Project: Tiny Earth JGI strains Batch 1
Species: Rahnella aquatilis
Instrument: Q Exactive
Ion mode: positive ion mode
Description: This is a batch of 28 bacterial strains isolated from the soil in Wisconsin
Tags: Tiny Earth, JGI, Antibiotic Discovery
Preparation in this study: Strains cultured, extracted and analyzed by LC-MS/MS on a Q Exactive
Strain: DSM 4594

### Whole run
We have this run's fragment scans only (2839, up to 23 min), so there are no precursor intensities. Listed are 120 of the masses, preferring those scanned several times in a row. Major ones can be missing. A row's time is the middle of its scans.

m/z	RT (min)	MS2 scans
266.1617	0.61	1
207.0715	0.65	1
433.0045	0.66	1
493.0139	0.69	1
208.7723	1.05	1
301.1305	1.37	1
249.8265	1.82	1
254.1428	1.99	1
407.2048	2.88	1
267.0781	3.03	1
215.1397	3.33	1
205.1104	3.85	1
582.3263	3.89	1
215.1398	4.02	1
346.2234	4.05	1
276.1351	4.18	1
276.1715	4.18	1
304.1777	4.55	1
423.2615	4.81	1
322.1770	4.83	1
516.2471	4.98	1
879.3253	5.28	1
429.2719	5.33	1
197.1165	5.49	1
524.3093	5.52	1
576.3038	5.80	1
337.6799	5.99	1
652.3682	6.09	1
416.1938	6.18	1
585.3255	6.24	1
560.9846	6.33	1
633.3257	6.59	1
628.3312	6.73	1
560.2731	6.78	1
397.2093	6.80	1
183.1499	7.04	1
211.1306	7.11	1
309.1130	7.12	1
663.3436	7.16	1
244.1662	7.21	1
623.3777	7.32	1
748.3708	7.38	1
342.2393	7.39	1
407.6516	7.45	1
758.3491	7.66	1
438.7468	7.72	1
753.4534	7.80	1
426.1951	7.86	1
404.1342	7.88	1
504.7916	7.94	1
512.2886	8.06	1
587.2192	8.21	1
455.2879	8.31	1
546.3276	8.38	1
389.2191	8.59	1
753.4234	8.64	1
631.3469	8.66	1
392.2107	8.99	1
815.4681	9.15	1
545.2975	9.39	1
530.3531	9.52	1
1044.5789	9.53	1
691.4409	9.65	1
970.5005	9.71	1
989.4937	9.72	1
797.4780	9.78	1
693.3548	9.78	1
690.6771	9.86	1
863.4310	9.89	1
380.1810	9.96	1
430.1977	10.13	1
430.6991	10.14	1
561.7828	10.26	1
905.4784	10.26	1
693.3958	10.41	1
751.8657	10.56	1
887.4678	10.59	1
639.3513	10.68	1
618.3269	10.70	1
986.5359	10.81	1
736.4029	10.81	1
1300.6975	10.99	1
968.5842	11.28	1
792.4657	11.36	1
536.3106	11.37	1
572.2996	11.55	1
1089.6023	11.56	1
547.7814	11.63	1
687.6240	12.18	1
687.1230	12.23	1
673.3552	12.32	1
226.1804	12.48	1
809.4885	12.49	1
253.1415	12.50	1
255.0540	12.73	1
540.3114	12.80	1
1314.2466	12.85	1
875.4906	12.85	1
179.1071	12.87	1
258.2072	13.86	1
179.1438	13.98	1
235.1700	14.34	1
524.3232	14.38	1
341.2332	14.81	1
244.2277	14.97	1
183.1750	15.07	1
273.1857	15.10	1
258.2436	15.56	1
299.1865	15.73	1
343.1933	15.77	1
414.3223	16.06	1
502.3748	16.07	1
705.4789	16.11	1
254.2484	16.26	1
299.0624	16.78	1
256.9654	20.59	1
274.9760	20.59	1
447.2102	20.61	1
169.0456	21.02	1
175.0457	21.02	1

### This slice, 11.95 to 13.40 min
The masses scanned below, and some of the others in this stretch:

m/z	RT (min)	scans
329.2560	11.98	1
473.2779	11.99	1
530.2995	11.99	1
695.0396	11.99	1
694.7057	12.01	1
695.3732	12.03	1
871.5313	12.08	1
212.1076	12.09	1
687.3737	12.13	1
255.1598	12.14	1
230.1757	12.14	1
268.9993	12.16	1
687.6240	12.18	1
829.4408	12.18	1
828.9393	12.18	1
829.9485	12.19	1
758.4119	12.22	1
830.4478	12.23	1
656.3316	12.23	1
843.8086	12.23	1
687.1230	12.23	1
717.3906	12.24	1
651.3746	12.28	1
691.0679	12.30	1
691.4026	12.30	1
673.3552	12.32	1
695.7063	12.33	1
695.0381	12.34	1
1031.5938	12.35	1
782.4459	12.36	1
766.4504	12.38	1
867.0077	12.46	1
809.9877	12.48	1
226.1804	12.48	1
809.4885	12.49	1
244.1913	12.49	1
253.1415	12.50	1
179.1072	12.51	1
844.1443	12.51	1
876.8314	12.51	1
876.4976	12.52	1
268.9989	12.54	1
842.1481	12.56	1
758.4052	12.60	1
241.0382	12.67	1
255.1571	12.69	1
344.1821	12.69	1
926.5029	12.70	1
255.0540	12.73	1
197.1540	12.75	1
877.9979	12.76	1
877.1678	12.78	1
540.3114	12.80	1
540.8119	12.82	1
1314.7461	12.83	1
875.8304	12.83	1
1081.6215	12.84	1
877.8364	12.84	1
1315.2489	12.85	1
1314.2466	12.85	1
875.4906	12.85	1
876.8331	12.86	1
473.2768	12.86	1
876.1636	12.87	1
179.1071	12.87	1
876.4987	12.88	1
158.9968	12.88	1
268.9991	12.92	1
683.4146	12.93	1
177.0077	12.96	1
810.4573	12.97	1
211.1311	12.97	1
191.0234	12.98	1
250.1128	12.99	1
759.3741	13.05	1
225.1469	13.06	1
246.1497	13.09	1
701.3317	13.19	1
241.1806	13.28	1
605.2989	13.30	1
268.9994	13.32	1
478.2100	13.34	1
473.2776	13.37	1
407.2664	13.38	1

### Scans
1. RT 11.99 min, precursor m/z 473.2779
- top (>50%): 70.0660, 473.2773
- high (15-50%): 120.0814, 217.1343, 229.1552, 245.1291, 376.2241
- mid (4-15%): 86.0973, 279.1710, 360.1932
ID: Likely formula C25H36N4O5 ([M+H]+, ion C25H37N4O5+). Likely class: Polypeptides.
Ranked candidates for C25H36N4O5 [M+H]+:
CC(C)CC(NC(=O)C(Cc1ccccc1)NC(=O)C1CCCN1C(=O)C1CCCN1)C(=O)O (in silico): 0.16
CCC(C)C(NC(=O)C(Cc1ccccc1)NC(=O)C1CCCN1C(=O)C1CCCN1)C(=O)O (in silico): 0.07
not listed: 0.77
Peaks:
70.0660 C4H8N+
86.0973 C5H12N+
120.0814 C8H10N+
217.1343 C13H17N2O+
229.1552 C11H21N2O3+
245.1291 C14H17N2O2+
279.1710 C15H23N2O3+ (loss of C10H14N2O2)
360.1932 C19H26N3O4+ (loss of C6H11NO)
376.2241 C20H30N3O4+ (loss of C5H7NO)
473.2773 C25H37N4O5+ precursor

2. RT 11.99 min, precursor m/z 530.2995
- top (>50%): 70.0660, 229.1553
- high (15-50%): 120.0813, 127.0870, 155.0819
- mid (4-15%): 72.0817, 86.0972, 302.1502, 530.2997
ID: Likely formula C27H39N5O6 ([M+H]+, ion C27H40N5O6+). Likely class: Polypeptides.
Ranked candidates for C27H39N5O6 [M+H]+:
CCC(C)C(NC(=O)C1CCCN1C(=O)C(Cc1ccccc1)NC(=O)C1CCCN1C(=O)CN)C(=O)O: 0.49
CC(C)CC(NC(=O)C1CCCN1C(=O)C(Cc1ccccc1)NC(=O)C1CCCN1C(=O)CN)C(=O)O: 0.21
not listed: 0.30
Peaks:
70.0660 C4H8N+
72.0817 C4H10N+
86.0972 C5H12N+
120.0813 C8H10N+
127.0870 C6H11N2O+
155.0819 C7H11N2O2+
229.1553 C11H21N2O3+
302.1502 C16H20N3O3+
530.2997 C27H40N5O6+ precursor

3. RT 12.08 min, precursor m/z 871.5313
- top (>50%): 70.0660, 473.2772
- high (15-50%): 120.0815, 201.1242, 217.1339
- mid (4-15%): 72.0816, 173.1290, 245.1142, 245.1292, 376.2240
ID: Low-mass fragments fit 173.1290 C8H17N2O2+, 120.0815 C8H10N+.

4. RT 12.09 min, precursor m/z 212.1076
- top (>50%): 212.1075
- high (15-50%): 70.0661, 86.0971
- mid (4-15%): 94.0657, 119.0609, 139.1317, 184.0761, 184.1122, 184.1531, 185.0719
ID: Likely formula C14H13NO ([M+H]+, ion C14H14NO+).

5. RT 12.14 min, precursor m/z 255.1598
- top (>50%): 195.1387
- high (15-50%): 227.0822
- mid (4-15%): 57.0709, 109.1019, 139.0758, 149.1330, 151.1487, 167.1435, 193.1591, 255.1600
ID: Likely formula C14H22O4 ([M+H]+, ion C14H23O4+).
Peaks:
57.0709 C4H9+ (loss of C10H14O4)
109.1019 C8H13+ (loss of C6H10O4)
139.0758 C8H11O2+ (loss of C6H12O2)
149.1330 C11H17+ (loss of C3H6O4)
151.1487 C11H19+ (loss of C3H4O4)
167.1435 C11H19O+ (loss of C3H4O3)
193.1591 C13H21O+ (loss of CH2O3)
195.1387 C12H19O2+ (loss of C2H4O2)
255.1600 C14H23O4+ precursor

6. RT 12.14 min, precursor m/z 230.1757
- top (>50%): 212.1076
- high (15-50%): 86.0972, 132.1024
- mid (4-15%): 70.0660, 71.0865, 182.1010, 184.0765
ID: Likely formula C12H23NO3 ([M+H]+, ion C12H24NO3+). Much of the strong signal is not assigned to this ion.

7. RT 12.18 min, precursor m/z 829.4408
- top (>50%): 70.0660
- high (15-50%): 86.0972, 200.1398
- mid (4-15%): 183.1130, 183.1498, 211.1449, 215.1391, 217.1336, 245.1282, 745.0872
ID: Low-mass fragments fit 86.0972 C5H12N+.

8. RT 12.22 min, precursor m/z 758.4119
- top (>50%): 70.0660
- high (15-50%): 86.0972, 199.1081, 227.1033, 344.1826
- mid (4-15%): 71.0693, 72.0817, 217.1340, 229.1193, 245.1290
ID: The ion is C37H56N7O10+. Likely class: Carboxylic acids and derivatives.
Peaks:
70.0660 C4H8N+
72.0817 C4H10N+
86.0972 C5H12N+
199.1081 C9H15N2O3+
217.1340 C13H17N2O+
227.1033 C10H15N2O4+
229.1193 C10H17N2O4+
245.1290 C14H17N2O2+
344.1826 C15H26N3O6+

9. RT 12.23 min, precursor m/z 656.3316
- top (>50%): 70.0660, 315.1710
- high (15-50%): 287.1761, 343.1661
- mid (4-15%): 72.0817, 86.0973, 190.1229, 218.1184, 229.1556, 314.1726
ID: Tentatively CCCCC(NC(=O)C1CCCN1C(=O)C(CCCC)NC(C)=O)C(=O)NC(CC(=O)O)C(=O)Nc1ccc2c(C)cc(=O)oc2c1 or a related isomer (C33H45N5O9, [M+H]+).
Peaks:
70.0660 C4H8N+
72.0817 C4H10N+
86.0973 C5H12N+
190.1229 C12H16NO+
218.1184 C13H16NO2+
229.1556 C11H21N2O3+
287.1761 C17H23N2O2+
314.1726 C14H24N3O5+
315.1710 C18H23N2O3+
343.1661 C19H23N2O4+

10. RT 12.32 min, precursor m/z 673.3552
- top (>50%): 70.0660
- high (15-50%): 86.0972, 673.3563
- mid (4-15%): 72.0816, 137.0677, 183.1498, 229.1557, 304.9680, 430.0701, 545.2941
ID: Best ion formula, uncertain: C31H50N6NaO9+. This ion alone may not settle the call.
Peaks:
70.0660 C4H8N+
72.0816 C4H10N+
86.0972 C5H12N+
183.1498 C10H19N2O+
229.1557 C11H21N2O3+
673.3563 C31H50N6NaO9+ precursor

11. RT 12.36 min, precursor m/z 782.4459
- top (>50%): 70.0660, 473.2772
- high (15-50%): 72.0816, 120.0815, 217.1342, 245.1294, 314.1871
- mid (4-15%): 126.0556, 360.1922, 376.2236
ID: Best ion formula, uncertain: C40H60N7O9+.
Peaks:
70.0660 C4H8N+
72.0816 C4H10N+
120.0815 C8H10N+
126.0556 C6H8NO2+
217.1342 C13H17N2O+
245.1294 C14H17N2O2+
314.1871 C18H24N3O2+
376.2236 C20H30N3O4+

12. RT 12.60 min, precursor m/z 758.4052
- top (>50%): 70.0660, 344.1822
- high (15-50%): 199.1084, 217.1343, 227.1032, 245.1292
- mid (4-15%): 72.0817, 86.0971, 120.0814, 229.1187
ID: Low-mass fragments fit 120.0814 C8H10N+, 86.0971 C5H12N+.

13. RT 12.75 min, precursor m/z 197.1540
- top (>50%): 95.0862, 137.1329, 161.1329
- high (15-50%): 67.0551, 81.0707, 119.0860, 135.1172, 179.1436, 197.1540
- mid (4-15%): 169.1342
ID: Mass differences fit H2O to 179.1436, 2 H2O to 161.1329, C2H4O2 to 137.1329. Low-mass fragments fit 169.1342 C9H17N2O+, 137.1329 C10H17+, 135.1172 C10H15+, 95.0862 C7H11+, 81.0707 C6H9+.

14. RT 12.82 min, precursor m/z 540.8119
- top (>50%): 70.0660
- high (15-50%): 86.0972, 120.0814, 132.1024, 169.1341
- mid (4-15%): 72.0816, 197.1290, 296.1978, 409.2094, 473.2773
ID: Low-mass fragments fit 169.1341 C9H17N2O+, 132.1024 C6H14NO2+, 120.0814 C8H10N+, 86.0972 C5H12N+.

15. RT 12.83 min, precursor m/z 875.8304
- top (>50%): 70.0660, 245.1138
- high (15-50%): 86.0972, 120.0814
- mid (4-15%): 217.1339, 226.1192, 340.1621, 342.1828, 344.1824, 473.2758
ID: Low-mass fragments fit 120.0814 C8H10N+, 86.0972 C5H12N+.

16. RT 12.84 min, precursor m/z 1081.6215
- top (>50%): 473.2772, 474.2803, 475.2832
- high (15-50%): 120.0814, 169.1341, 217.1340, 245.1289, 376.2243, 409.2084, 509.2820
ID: Low-mass fragments fit 169.1341 C9H17N2O+, 120.0814 C8H10N+.

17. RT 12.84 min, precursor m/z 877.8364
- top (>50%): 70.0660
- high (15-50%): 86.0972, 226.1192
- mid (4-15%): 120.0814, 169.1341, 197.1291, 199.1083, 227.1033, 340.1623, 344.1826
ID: Low-mass fragments fit 169.1341 C9H17N2O+, 120.0814 C8H10N+, 86.0972 C5H12N+.

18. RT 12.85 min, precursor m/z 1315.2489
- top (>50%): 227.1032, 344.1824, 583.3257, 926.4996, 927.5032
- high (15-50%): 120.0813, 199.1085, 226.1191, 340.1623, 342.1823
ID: Low-mass fragments fit 120.0813 C8H10N+.

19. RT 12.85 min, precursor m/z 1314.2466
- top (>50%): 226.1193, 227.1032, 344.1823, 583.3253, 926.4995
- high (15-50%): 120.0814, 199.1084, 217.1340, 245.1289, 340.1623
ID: Low-mass fragments fit 120.0814 C8H10N+.

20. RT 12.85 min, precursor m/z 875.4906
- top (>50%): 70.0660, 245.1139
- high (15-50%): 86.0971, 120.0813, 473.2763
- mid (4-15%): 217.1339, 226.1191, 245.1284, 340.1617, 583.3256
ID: Low-mass fragments fit 120.0813 C8H10N+, 86.0971 C5H12N+.

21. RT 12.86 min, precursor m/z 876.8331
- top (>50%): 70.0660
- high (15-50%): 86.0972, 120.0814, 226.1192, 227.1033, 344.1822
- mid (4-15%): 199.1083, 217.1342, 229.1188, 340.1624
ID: Low-mass fragments fit 120.0814 C8H10N+, 86.0972 C5H12N+.

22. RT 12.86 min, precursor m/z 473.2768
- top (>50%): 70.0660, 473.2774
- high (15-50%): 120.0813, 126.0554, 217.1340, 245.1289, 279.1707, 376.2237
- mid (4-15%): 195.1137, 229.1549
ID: Likely formula C25H36N4O5 ([M+H]+, ion C25H37N4O5+).
Ranked candidates for C25H36N4O5 [M+H]+:
CC(C)CC(NC(=O)C(Cc1ccccc1)NC(=O)C1CCCN1C(=O)C1CCCN1)C(=O)O (in silico): 0.16
CCC(C)C(NC(=O)C(Cc1ccccc1)NC(=O)C1CCCN1C(=O)C1CCCN1)C(=O)O (in silico): 0.07
not listed: 0.77
Peaks:
70.0660 C4H8N+
120.0813 C8H10N+
126.0554 C6H8NO2+
195.1137 C10H15N2O2+
217.1340 C13H17N2O+
229.1549 C11H21N2O3+
245.1289 C14H17N2O2+
279.1707 C15H23N2O3+ (loss of C10H14N2O2)
376.2237 C20H30N3O4+ (loss of C5H7NO)
473.2774 C25H37N4O5+ precursor

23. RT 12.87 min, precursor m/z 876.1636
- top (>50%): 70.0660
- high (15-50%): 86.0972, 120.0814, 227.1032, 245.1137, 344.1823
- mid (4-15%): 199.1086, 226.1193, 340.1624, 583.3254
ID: Low-mass fragments fit 120.0814 C8H10N+, 86.0972 C5H12N+.

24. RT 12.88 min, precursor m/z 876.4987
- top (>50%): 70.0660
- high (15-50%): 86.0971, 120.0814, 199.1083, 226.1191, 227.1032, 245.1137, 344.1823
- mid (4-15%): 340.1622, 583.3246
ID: Low-mass fragments fit 120.0814 C8H10N+, 86.0971 C5H12N+.

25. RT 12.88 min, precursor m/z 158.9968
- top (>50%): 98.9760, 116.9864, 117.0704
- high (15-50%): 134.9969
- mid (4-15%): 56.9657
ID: Likely inorganic or metal-containing ion.

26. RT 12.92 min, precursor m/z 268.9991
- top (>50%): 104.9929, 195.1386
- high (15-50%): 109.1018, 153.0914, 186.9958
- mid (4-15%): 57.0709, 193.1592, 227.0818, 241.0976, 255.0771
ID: Probably not a sample metabolite as such: salt cluster ion, C6H9O6Na4+.

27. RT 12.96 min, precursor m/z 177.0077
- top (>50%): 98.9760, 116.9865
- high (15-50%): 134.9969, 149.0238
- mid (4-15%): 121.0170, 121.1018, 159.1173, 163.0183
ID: Probably not a sample metabolite as such: calcium adduct ion, CaC4H9O5+.

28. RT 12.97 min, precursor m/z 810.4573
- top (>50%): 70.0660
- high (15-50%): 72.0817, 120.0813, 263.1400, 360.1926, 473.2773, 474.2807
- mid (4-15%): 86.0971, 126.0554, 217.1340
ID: Low-mass fragments fit 126.0554 C6H8NO2+, 120.0813 C8H10N+, 86.0971 C5H12N+.

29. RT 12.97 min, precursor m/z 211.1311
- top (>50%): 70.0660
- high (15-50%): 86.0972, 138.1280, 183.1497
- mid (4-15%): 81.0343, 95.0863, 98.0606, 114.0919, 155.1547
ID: Low-mass fragments fit 138.1280 C9H16N+, 86.0972 C5H12N+.

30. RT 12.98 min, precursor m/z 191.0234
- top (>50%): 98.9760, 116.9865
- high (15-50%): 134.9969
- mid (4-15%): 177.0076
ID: Probably not a sample metabolite as such: calcium adduct ion, CaC5H11O5+.

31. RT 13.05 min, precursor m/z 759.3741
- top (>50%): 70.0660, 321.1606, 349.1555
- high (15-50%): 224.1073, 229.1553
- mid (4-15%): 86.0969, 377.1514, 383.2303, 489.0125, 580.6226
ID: Low-mass fragments fit 86.0969 C5H12N+.

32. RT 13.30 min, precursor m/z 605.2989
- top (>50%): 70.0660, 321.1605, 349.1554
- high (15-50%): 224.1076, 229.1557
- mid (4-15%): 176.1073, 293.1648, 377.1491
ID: Best ion formula, uncertain: C33H41N4O7+. The call may need more than this one scan.
Peaks:
70.0660 C4H8N+
176.1073 C11H14NO+
224.1076 C15H14NO+
229.1557 C11H21N2O3+
321.1605 C20H21N2O2+
349.1554 C21H21N2O3+

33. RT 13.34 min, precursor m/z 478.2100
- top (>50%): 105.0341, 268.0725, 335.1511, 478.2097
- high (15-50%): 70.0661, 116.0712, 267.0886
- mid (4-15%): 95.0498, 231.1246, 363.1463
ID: Best ion formula, uncertain: C25H28N5O5+. Likely class: Carboxylic acids and derivatives.
Peaks:
70.0661 C4H8N+
95.0498 C6H7O+
105.0341 C7H5O+
116.0712 C5H10NO2+
267.0886 C14H11N4O2+
268.0725 C14H10N3O3+
335.1511 C19H19N4O2+ (loss of C6H9NO3)
363.1463 C20H19N4O3+ (loss of C5H9NO2)
478.2097 C25H28N5O5+ precursor

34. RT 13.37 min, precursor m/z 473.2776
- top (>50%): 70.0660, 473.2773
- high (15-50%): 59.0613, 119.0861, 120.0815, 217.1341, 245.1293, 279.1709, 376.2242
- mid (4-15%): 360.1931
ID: Likely formula C25H36N4O5 ([M+H]+, ion C25H37N4O5+). Likely class: Polypeptides.
Ranked candidates for C25H36N4O5 [M+H]+:
CC(C)CC(NC(=O)C(Cc1ccccc1)NC(=O)C1CCCN1C(=O)C1CCCN1)C(=O)O (in silico): 0.16
CCC(C)C(NC(=O)C(Cc1ccccc1)NC(=O)C1CCCN1C(=O)C1CCCN1)C(=O)O (in silico): 0.07
not listed: 0.77
Peaks:
59.0613 C2H7N2+
70.0660 C4H8N+
119.0861 C9H11+
120.0815 C8H10N+
217.1341 C13H17N2O+
245.1293 C14H17N2O2+
279.1709 C15H23N2O3+ (loss of C10H14N2O2)
360.1931 C19H26N3O4+ (loss of C6H11NO)
376.2242 C20H30N3O4+ (loss of C5H7NO)
473.2773 C25H37N4O5+ precursor

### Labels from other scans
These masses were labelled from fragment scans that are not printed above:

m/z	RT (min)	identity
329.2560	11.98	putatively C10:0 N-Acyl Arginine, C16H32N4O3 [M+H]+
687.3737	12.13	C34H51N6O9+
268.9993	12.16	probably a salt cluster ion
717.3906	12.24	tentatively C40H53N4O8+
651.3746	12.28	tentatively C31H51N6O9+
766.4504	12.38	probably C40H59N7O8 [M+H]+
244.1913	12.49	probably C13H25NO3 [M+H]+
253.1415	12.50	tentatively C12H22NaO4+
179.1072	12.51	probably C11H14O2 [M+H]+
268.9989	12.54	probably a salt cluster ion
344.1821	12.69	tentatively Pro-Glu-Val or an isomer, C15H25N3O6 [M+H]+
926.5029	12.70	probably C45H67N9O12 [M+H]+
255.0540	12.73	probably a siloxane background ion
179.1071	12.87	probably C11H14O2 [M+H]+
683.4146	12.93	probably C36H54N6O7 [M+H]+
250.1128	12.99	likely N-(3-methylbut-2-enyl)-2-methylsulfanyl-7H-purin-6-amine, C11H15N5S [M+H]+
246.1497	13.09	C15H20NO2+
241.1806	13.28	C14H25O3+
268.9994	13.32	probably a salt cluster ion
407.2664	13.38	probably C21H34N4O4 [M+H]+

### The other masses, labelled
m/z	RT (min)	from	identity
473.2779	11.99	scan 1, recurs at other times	probably C25H36N4O5 [M+H]+ (perhaps background, or a peak's tail)
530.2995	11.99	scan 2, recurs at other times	probably C27H39N5O6 [M+H]+ (perhaps background, or a peak's tail)
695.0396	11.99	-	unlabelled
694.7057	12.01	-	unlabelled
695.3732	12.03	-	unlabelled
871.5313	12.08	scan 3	unlabelled
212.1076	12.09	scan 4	probably C14H13NO [M+H]+
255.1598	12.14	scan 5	probably C14H22O4 [M+H]+
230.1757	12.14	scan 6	probably C12H23NO3 [M+H]+ (the spectrum may be mixed)
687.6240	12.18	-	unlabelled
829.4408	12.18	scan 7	unlabelled
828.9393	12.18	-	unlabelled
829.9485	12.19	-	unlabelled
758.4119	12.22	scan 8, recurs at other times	C37H56N7O10+ (perhaps background, or a peak's tail)
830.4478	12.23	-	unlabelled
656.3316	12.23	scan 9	tentatively CCCCC(NC(=O)C1CCCN1C(=O)C(CCCC)NC(C)=O)C(=O)NC(CC(=O)O)C(=O)Nc1ccc2c(C)cc(=O)oc2c1 or an isomer, C33H45N5O9 [M+H]+
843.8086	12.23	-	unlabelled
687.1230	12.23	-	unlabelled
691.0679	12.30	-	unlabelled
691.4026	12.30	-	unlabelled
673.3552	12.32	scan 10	tentatively C31H50N6NaO9+
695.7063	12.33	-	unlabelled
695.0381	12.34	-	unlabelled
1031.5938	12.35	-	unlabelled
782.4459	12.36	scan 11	tentatively C40H60N7O9+
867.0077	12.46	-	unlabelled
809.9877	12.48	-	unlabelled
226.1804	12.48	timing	probably [M+H-H2O]+ of the molecule that gives 244.1913 (C13H25NO3)
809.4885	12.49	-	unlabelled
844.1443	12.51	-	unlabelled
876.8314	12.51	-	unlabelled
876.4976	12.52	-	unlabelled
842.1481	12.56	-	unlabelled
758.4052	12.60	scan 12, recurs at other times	unlabelled (perhaps background, or a peak's tail)
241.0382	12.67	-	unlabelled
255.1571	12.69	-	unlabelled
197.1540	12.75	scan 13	unlabelled
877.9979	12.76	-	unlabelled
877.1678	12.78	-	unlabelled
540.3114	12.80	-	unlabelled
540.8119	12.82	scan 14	unlabelled
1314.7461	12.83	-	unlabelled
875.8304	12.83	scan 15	unlabelled
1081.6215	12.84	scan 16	unlabelled
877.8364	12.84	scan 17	unlabelled
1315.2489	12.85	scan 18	unlabelled
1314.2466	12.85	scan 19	unlabelled
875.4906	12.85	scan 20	unlabelled
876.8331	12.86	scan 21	unlabelled
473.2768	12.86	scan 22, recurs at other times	probably C25H36N4O5 [M+H]+ (perhaps background, or a peak's tail)
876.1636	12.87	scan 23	unlabelled
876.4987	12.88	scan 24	unlabelled
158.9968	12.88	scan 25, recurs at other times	probably an inorganic or metal-containing ion (perhaps background, or a peak's tail)
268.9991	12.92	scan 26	probably a salt cluster ion
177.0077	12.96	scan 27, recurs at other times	probably a calcium adduct ion (perhaps background, or a peak's tail)
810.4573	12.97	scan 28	unlabelled
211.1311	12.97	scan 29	unlabelled
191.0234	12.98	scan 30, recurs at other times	probably a calcium adduct ion (perhaps background, or a peak's tail)
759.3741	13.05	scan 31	unlabelled
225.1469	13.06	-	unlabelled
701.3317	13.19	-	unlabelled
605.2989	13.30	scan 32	tentatively C33H41N4O7+
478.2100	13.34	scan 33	tentatively C25H28N5O5+
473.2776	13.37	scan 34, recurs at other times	probably C25H36N4O5 [M+H]+ (perhaps background, or a peak's tail)

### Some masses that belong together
- At 12.49 min, 2 masses probably come from one molecule, C13H25NO3: 244.1913 [M+H]+ and 226.1804 [M+H-H2O]+.